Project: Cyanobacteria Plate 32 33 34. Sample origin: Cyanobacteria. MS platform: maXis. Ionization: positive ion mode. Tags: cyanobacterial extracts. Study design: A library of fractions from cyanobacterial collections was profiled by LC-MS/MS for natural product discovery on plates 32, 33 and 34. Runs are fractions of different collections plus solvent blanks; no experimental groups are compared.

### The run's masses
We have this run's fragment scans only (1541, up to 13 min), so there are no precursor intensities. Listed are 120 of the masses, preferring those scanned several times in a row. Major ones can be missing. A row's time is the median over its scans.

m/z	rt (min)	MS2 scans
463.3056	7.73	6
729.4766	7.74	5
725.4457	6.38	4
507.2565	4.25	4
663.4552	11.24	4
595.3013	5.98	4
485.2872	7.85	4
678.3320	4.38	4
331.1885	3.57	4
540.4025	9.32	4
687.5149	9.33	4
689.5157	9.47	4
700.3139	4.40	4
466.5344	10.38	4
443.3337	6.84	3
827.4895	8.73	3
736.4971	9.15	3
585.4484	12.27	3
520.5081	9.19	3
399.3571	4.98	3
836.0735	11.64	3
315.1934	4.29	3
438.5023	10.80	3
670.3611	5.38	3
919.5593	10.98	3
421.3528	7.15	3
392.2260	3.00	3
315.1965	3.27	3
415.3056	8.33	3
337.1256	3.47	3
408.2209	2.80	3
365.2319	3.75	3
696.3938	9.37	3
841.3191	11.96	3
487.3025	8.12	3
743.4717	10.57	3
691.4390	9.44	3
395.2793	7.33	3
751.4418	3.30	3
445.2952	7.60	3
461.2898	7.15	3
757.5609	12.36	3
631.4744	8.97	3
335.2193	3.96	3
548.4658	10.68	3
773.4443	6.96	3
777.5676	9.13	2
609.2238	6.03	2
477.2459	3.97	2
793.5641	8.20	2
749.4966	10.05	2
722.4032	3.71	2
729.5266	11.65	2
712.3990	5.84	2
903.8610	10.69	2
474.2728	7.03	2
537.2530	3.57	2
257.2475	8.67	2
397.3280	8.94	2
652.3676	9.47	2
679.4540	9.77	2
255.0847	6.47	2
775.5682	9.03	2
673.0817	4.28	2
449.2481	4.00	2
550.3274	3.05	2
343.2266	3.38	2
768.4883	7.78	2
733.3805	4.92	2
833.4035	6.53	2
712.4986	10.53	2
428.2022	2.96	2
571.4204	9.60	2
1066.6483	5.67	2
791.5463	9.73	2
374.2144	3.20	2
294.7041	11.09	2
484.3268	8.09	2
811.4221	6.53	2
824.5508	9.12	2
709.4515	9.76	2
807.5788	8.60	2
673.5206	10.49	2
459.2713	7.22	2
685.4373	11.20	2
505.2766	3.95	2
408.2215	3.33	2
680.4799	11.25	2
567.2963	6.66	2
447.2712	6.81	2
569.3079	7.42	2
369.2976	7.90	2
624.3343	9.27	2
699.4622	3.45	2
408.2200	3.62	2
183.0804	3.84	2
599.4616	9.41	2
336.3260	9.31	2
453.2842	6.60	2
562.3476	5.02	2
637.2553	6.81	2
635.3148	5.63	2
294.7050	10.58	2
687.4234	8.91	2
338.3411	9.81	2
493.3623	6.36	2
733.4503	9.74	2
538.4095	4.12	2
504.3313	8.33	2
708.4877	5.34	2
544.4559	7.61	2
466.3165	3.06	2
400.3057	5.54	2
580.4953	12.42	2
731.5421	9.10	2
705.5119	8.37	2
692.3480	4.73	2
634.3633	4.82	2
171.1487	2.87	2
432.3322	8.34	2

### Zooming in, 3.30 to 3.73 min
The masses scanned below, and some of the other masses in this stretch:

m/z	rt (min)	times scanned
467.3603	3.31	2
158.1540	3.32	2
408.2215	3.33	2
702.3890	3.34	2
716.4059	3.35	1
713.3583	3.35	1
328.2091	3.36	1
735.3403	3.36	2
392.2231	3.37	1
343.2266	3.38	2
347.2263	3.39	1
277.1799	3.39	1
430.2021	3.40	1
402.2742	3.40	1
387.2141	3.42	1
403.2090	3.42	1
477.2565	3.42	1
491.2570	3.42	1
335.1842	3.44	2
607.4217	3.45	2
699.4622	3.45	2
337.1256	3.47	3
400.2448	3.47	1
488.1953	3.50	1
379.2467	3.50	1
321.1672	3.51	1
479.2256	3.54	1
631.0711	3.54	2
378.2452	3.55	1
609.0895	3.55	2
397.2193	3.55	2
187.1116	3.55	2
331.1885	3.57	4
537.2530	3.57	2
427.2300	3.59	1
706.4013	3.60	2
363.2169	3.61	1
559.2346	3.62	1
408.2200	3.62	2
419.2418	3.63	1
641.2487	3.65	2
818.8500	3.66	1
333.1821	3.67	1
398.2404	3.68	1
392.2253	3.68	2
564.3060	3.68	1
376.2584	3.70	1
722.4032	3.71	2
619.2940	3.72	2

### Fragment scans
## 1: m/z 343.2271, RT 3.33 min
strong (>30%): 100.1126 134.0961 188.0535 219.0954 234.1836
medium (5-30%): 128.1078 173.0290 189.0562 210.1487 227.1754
Small ions: 134.0961 C9H12N+, 128.1078 C7H14NO+, 100.1126 C6H14N+.

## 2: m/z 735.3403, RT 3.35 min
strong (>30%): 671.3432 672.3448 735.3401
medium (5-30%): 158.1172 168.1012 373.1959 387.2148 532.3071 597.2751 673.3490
Best ion formula, uncertain: C37H52N4NaO8S+. This ion alone may not settle the call.

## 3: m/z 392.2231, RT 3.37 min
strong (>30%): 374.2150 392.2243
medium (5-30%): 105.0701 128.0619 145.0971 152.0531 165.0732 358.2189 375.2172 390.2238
Small ions: 105.0701 C8H9+.

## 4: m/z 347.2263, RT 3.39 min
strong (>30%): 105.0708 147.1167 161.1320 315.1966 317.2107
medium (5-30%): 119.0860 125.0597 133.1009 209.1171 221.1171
Small ions: 161.1320 C12H17+, 147.1167 C11H15+, 133.1009 C10H13+, 119.0860 C9H11+, 105.0708 C8H9+.

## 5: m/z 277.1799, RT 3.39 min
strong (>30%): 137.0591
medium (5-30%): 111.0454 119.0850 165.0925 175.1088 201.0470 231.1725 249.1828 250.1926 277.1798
Best ion formula, uncertain: C17H25O3+. A better scan would help confirm this.
Assigned peaks:
m/z 119.0850 C9H11+ (C8H14O3 lost)
m/z 137.0591 C8H9O2+ (C9H16O lost)
m/z 277.1798 C17H25O3+ (precursor)

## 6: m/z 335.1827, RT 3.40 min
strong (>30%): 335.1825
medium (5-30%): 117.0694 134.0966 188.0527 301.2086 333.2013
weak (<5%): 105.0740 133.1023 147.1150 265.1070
Best ion formula, uncertain: C17H28NaO5+. A better scan would help confirm this.

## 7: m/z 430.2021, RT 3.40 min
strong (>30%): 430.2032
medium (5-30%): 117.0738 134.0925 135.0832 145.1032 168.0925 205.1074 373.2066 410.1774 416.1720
Best ion formula, uncertain: C22H33NNaO4S+. This ion alone may not settle the call.
Assigned peaks:
m/z 117.0738 C6H13S+
m/z 135.0832 C6H15OS+
m/z 168.0925 C13H12+•
m/z 430.2032 C22H33NNaO4S+ (precursor)

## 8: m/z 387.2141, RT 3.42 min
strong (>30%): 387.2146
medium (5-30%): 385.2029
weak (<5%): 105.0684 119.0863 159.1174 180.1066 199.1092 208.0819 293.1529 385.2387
Ion C21H32NaO5+, likely [M+Na]+ of C21H32O5; structure open.

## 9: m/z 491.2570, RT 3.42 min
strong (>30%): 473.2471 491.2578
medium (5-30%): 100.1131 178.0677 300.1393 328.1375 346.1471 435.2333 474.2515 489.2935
Neutral losses: H2O to 473.2471. Ranked ion formulas (unconfirmed): C26H39N2O5S+, score 0.61. The first would be C26H38N2O5S as [M+H]+. If C26H39N2O5S+: peaks explained: 473.2471 C26H37N2O4S+, 435.2333 C23H35N2O4S+, 346.1471 C19H24NO3S+, 328.1375 C19H22NO2S+, 178.0677 C10H12NS+, 100.1131 C6H14N+.

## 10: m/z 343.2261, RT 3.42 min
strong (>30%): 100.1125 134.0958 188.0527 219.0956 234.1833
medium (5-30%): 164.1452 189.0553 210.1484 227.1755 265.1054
Small ions: 134.0958 C9H12N+, 100.1125 C6H14N+.

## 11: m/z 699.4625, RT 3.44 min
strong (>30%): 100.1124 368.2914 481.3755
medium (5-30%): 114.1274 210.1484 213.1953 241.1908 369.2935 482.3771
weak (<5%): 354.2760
Small ions: 114.1274 C7H16N+, 100.1124 C6H14N+.

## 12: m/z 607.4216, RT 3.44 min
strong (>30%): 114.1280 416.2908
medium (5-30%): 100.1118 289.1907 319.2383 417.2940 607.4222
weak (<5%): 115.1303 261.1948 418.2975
Small ions: 114.1280 C7H16N+, 100.1118 C6H14N+.

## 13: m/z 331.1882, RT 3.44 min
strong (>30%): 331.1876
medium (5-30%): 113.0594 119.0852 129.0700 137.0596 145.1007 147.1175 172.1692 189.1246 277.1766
Ion C18H28NaO4+, likely [M+Na]+ of C18H28O4; structure open.
Assigned peaks:
m/z 113.0594 C6H9O2+
m/z 119.0852 C9H11+
m/z 129.0700 C10H9+
m/z 137.0596 C8H9O2+ (C10H19NaO2 lost)
m/z 145.1007 C11H13+ (C7H15NaO4 lost)
m/z 147.1175 C11H15+ (C7H13NaO4 lost)
m/z 189.1246 C11H18NaO+ (C7H10O3 lost)
m/z 277.1766 C15H26NaO3+ (C3H2O lost)
m/z 331.1876 C18H28NaO4+ (precursor)

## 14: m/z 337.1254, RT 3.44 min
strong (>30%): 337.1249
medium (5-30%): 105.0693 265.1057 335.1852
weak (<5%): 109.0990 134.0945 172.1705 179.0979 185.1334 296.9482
Small ions: 105.0693 C8H9+.

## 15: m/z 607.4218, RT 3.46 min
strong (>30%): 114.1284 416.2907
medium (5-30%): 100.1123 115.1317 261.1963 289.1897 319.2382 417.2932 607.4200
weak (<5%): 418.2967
Small ions: 114.1284 C7H16N+, 100.1123 C6H14N+.

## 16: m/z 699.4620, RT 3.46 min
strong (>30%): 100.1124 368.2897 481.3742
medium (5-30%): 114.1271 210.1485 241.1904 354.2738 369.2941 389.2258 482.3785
Small ions: 114.1271 C7H16N+, 100.1124 C6H14N+.

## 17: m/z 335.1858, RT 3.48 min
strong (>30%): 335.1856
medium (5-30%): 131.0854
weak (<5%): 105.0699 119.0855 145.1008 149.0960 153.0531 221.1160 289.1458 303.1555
Ion C19H27O5+, likely [M+H]+ of C19H26O5; structure open.
Assigned peaks:
m/z 105.0699 C8H9+
m/z 119.0855 C9H11+
m/z 131.0854 C10H11+
m/z 145.1008 C11H13+ (C8H14O5 lost)
m/z 149.0960 C10H13O+ (C9H14O4 lost)
m/z 221.1160 C13H17O3+ (C6H10O2 lost)
m/z 335.1856 C19H27O5+ (precursor)

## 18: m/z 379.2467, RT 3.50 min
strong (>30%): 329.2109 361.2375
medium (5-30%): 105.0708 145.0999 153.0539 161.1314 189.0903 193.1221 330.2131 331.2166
Ion C22H35O5+, likely [M+H]+ of C22H34O5; structure open.
Assigned peaks:
m/z 105.0708 C8H9+
m/z 153.0539 C8H9O3+
m/z 161.1314 C12H17+
m/z 189.0903 C12H13O2+ (C10H22O3 lost)
m/z 193.1221 C12H17O2+ (C10H18O3 lost)
m/z 329.2109 C21H29O3+
m/z 361.2375 C22H33O4+ (H2O lost)

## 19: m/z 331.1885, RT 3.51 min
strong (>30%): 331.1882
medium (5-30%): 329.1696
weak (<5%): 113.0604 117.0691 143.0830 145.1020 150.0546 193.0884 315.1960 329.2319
Best ion formula, uncertain: C18H28NaO4+. A better scan would help confirm this.

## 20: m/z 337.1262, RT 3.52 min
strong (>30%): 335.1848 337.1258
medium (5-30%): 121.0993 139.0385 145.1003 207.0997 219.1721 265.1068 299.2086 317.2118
Best ion formula, uncertain: C15H22NaO7+. Some main peaks are unassigned, so the spectrum may be mixed.

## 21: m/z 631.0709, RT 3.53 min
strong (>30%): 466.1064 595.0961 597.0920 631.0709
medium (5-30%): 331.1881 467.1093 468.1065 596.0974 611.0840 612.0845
Ion C24H30Cl2N2NaO8S2+, likely [M+Na]+ of C24H30Cl2N2O8S2; structure open. This ion alone may not settle the call.
Assigned peaks:
m/z 595.0961 C24H29ClN2NaO8S2+ (HCl lost)
m/z 631.0709 C24H30Cl2N2NaO8S2+ (precursor)

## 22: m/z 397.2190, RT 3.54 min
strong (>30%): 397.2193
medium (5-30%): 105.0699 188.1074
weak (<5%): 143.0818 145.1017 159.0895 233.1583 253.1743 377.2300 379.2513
The ion is C19H34NaO7+. This ion alone may not settle the call.

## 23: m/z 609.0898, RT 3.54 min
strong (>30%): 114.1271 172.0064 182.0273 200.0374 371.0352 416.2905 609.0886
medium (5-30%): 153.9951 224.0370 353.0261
Comes out with scan 21, and together they fit one molecule, C24H30Cl2N2O8S2, as [M+Na]+ there and [M+H]+ here. That would make the ion C24H31Cl2N2O8S2+.
Assigned peaks:
m/z 114.1271 C7H16N+
m/z 153.9951 C6H4NO2S+
m/z 172.0064 C6H6NO3S+
m/z 182.0273 C8H8NO2S+
m/z 200.0374 C8H10NO3S+
m/z 224.0370 C10H10NO3S+
m/z 609.0886 C24H31Cl2N2O8S2+ (precursor)

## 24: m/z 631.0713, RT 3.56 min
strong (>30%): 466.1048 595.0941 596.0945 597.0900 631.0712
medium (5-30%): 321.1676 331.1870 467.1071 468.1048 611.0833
Ion C24H30Cl2N2NaO8S2+, likely [M+Na]+ of C24H30Cl2N2O8S2; structure open. This ion alone may not settle the call.
Assigned peaks:
m/z 595.0941 C24H29ClN2NaO8S2+ (HCl lost)
m/z 631.0712 C24H30Cl2N2NaO8S2+ (precursor)

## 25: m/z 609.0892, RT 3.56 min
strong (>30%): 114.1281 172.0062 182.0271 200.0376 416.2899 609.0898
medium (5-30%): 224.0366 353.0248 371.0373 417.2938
Appears at about the same time as scan 21, and together they fit one molecule, C24H30Cl2N2O8S2, as [M+Na]+ there and [M+H]+ here. That would make the ion C24H31Cl2N2O8S2+.
Assigned peaks:
m/z 114.1281 C7H16N+
m/z 172.0062 C6H6NO3S+
m/z 182.0271 C8H8NO2S+
m/z 200.0376 C8H10NO3S+
m/z 224.0366 C10H10NO3S+
m/z 609.0898 C24H31Cl2N2O8S2+ (precursor)

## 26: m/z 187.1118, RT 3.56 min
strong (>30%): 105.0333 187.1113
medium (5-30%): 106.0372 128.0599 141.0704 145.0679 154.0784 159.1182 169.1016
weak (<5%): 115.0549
The ion is C13H15O+.
Ranked candidates for C13H14O [M+H]+:
1-phenylhept-6-yn-1-one, C#CCCCCC(=O)c1ccccc1 10%
not listed 90%
Assigned peaks:
m/z 105.0333 C7H5O+ (C6H10 lost)
m/z 115.0549 C9H7+ (C4H8O lost)
m/z 141.0704 C11H9+ (C2H6O lost)
m/z 154.0784 C12H10+•
m/z 169.1016 C13H13+ (H2O lost)
m/z 187.1113 C13H15O+ (precursor)

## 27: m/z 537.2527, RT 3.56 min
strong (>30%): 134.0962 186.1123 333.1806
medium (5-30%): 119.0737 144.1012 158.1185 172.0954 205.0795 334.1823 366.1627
Ion C29H37N4O4S+, likely [M+H]+ of C29H36N4O4S; structure open. Class: Carboxylic acids and derivatives.
Ranked candidates for C29H36N4O4S [M+H]+:
CC(O)C(=O)NC(C(=O)N(C)C(Cc1ccccc1)C(=O)NC(Cc1ccccc1)c1nccs1)C(C)C (in silico) 8%
COCC(=O)NC(C(=O)N(C)C(Cc1ccccc1)C(=O)NC(Cc1ccccc1)c1nccs1)C(C)C (in silico) 4%
not listed 88%
Assigned peaks:
m/z 134.0962 C9H12N+
m/z 144.1012 C7H14NO2+
m/z 158.1185 C8H16NO2+
m/z 186.1123 C9H16NO3+
m/z 205.0795 C11H13N2S+
m/z 333.1806 C18H25N2O4+
m/z 366.1627 C21H24N3OS+ (C8H13NO3 lost)

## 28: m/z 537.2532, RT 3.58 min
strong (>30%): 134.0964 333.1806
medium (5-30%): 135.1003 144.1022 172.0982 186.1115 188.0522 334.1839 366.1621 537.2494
Ion C29H37N4O4S+, likely [M+H]+ of C29H36N4O4S; structure open. Class: Carboxylic acids and derivatives.
Ranked candidates for C29H36N4O4S [M+H]+:
CC(O)C(=O)NC(C(=O)N(C)C(Cc1ccccc1)C(=O)NC(Cc1ccccc1)c1nccs1)C(C)C (in silico) 8%
COCC(=O)NC(C(=O)N(C)C(Cc1ccccc1)C(=O)NC(Cc1ccccc1)c1nccs1)C(C)C (in silico) 4%
not listed 88%
Assigned peaks:
m/z 134.0964 C9H12N+
m/z 144.1022 C7H14NO2+
m/z 186.1115 C9H16NO3+
m/z 188.0522 C11H10NS+
m/z 333.1806 C18H25N2O4+
m/z 366.1621 C21H24N3OS+ (C8H13NO3 lost)
m/z 537.2494 C29H37N4O4S+ (precursor)

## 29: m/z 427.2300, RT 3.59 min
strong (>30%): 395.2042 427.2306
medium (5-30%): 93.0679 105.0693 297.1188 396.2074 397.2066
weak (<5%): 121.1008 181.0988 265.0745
Neutral losses: CH4O to 395.2042. Small ions: 105.0693 C8H9+.

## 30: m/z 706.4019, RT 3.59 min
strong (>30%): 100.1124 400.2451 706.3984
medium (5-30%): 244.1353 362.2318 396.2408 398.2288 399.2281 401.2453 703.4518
Small ions: 100.1124 C6H14N+.

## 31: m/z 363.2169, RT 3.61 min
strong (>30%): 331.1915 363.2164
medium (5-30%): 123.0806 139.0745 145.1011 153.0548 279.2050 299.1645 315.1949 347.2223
The ion is C21H31O5+.
Assigned peaks:
m/z 123.0806 C8H11O+
m/z 139.0745 C8H11O2+
m/z 145.1011 C11H13+
m/z 153.0548 C8H9O3+
m/z 299.1645 C19H23O3+
m/z 315.1949 C20H27O3+ (CH4O2 lost)
m/z 331.1915 C20H27O4+ (CH4O lost)
m/z 363.2164 C21H31O5+ (precursor)

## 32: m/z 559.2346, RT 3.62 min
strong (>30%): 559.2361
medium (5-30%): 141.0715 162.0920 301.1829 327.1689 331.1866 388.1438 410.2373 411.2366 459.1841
Elutes with scan 27, and together they fit one molecule, C29H36N4O4S, as [M+H]+ there and [M+Na]+ here. So this ion is probably C29H36N4NaO4S+.
Assigned peaks:
m/z 141.0715 C6H14NaS+
m/z 162.0920 C10H12NO+
m/z 331.1866 C18H28NaO4+
m/z 388.1438 C21H23N3NaOS+ (C8H13NO3 lost)
m/z 559.2361 C29H36N4NaO4S+ (precursor)

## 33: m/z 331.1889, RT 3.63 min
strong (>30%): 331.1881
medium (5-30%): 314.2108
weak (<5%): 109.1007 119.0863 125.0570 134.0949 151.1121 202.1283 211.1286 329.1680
Best ion formula, uncertain: C20H27O4+. A better scan would help confirm this.

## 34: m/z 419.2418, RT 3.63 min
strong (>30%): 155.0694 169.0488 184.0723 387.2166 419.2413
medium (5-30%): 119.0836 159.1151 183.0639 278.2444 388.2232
Neutral losses: CH4O to 387.2166.

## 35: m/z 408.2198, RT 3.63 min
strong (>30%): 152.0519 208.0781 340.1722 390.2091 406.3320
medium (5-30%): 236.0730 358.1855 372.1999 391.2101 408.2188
The ion is C22H34NO4S+.
Assigned peaks:
m/z 152.0519 C8H10NS+
m/z 208.0781 C11H14NOS+
m/z 236.0730 C12H14NO2S+ (C10H20O2 lost)
m/z 340.1722 C21H26NOS+
m/z 358.1855 C21H28NO2S+
m/z 372.1999 C22H30NO2S+ (2 H2O lost)
m/z 390.2091 C22H32NO3S+ (H2O lost)
m/z 408.2188 C22H34NO4S+ (precursor)

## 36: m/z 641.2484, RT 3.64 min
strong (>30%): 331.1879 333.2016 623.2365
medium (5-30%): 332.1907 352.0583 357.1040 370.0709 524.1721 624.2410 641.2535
Formula C34H35F3N2O7 ([M+H]+), rings plus double bonds: 17. No structure assigned.
Assigned peaks:
m/z 623.2365 C34H34F3N2O6+ (H2O lost)
m/z 641.2535 C34H36F3N2O7+ (precursor)

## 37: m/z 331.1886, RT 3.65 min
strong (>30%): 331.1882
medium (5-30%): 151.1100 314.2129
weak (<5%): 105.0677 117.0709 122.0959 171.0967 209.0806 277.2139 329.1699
Best ion formula, uncertain: C20H27O4+. A better scan would help confirm this.

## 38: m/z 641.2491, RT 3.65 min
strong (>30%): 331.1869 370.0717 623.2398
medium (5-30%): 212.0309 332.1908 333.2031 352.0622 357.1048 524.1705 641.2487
Neutral losses: H2O to 623.2398. Ranked ion formulas (unconfirmed): C34H38N2NaO9+, score 0.54. The first would be C34H38N2O9 as [M+Na]+. If C34H38N2NaO9+: fragments: 623.2398 C34H36N2NaO8+, 370.0717 C22H12NO5+, 357.1048 C16H18N2NaO6+, 212.0309 C10H7NNaO3+.

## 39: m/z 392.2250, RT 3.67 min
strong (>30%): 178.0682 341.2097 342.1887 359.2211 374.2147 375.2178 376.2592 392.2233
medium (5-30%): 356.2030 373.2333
Best ion formula, uncertain: C22H34NO3S+. A better scan would help confirm this.
Assigned peaks:
m/z 178.0682 C10H12NS+
m/z 341.2097 C22H29O3+
m/z 342.1887 C21H28NOS+
m/z 356.2030 C22H30NOS+ (2 H2O lost)
m/z 374.2147 C22H32NO2S+ (H2O lost)
m/z 392.2233 C22H34NO3S+ (precursor)

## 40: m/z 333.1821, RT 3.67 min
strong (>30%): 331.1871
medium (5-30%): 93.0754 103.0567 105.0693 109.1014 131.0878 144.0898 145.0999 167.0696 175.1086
Small ions: 109.1014 C8H13+, 105.0693 C8H9+.

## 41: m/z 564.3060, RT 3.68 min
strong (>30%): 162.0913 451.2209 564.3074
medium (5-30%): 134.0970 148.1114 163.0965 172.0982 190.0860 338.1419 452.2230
Small ions: 148.1114 C10H14N+, 134.0970 C9H12N+.

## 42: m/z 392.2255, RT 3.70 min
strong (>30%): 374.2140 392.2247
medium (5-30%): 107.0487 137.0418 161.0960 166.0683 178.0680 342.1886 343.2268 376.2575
Best ion formula, uncertain: C22H34NO3S+.
Assigned peaks:
m/z 107.0487 C7H7O+
m/z 137.0418 C8H9S+
m/z 161.0960 C11H13O+
m/z 166.0683 C9H12NS+
m/z 178.0680 C10H12NS+
m/z 342.1886 C21H28NOS+
m/z 343.2268 C22H31O3+ (H3NS lost)
m/z 374.2140 C22H32NO2S+ (H2O lost)
m/z 392.2247 C22H34NO3S+ (precursor)

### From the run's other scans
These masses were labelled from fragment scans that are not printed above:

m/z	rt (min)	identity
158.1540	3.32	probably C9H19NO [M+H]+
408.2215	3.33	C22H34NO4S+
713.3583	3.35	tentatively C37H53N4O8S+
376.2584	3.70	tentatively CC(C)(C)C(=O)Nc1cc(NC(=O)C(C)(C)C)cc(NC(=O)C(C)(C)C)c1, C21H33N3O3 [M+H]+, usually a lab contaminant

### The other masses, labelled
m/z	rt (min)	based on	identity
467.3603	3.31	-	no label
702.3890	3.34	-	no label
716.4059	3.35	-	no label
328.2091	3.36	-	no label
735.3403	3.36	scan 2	tentatively C37H52N4NaO8S+
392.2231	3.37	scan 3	no label
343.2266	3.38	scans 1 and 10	no label
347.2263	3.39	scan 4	no label
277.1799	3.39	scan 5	tentatively C17H25O3+
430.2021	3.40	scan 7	tentatively C22H33NNaO4S+
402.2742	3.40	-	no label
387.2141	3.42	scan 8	probably C21H32O5 [M+Na]+
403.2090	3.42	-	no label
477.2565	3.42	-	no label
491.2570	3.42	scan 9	no label
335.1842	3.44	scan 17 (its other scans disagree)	probably C19H26O5 [M+H]+
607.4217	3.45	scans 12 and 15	no label
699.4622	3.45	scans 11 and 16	no label
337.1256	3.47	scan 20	tentatively C15H22NaO7+ (the spectrum may be mixed)
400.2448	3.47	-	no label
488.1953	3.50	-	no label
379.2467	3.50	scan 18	probably C22H34O5 [M+H]+
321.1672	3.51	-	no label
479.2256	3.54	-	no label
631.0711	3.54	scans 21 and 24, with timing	probably [M+Na]+ of the molecule that gives 609.0895 (C24H30Cl2N2O8S2)
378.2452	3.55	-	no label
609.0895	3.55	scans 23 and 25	probably C24H30Cl2N2O8S2 [M+H]+
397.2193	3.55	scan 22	probably C19H34NaO7+
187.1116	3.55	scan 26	C13H15O+
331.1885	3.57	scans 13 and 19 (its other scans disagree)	probably C18H28O4 [M+Na]+
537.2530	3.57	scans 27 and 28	probably C29H36N4O4S [M+H]+
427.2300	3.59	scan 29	no label
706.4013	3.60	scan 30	no label
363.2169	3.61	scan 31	C21H31O5+
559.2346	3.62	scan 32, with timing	probably [M+Na]+ of the molecule that gives 537.2530 (C29H36N4O4S)
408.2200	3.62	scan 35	C22H34NO4S+
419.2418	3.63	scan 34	no label
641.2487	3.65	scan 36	probably C34H35F3N2O7 [M+H]+
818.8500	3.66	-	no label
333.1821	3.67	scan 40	no label
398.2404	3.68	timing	probably [M+Na]+ of the molecule that gives 376.2584 (C21H33N3O3), usually a lab contaminant
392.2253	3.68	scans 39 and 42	tentatively C22H34NO3S+
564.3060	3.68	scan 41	no label
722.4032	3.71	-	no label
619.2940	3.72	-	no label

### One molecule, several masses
- At 3.55 min, 2 masses probably come from one molecule, C24H30Cl2N2O8S2: 609.0895 [M+H]+ and 631.0711 [M+Na]+.
- At 3.57 min, 2 masses probably come from one molecule, C29H36N4O4S: 537.2530 [M+H]+ and 559.2346 [M+Na]+.
- At 3.70 min, 2 masses probably come from one molecule, tentatively CC(C)(C)C(=O)Nc1cc(NC(=O)C(C)(C)C)cc(NC(=O)C(C)(C)C)c1 (C21H33N3O3), usually a lab contaminant: 376.2584 [M+H]+ and 398.2404 [M+Na]+.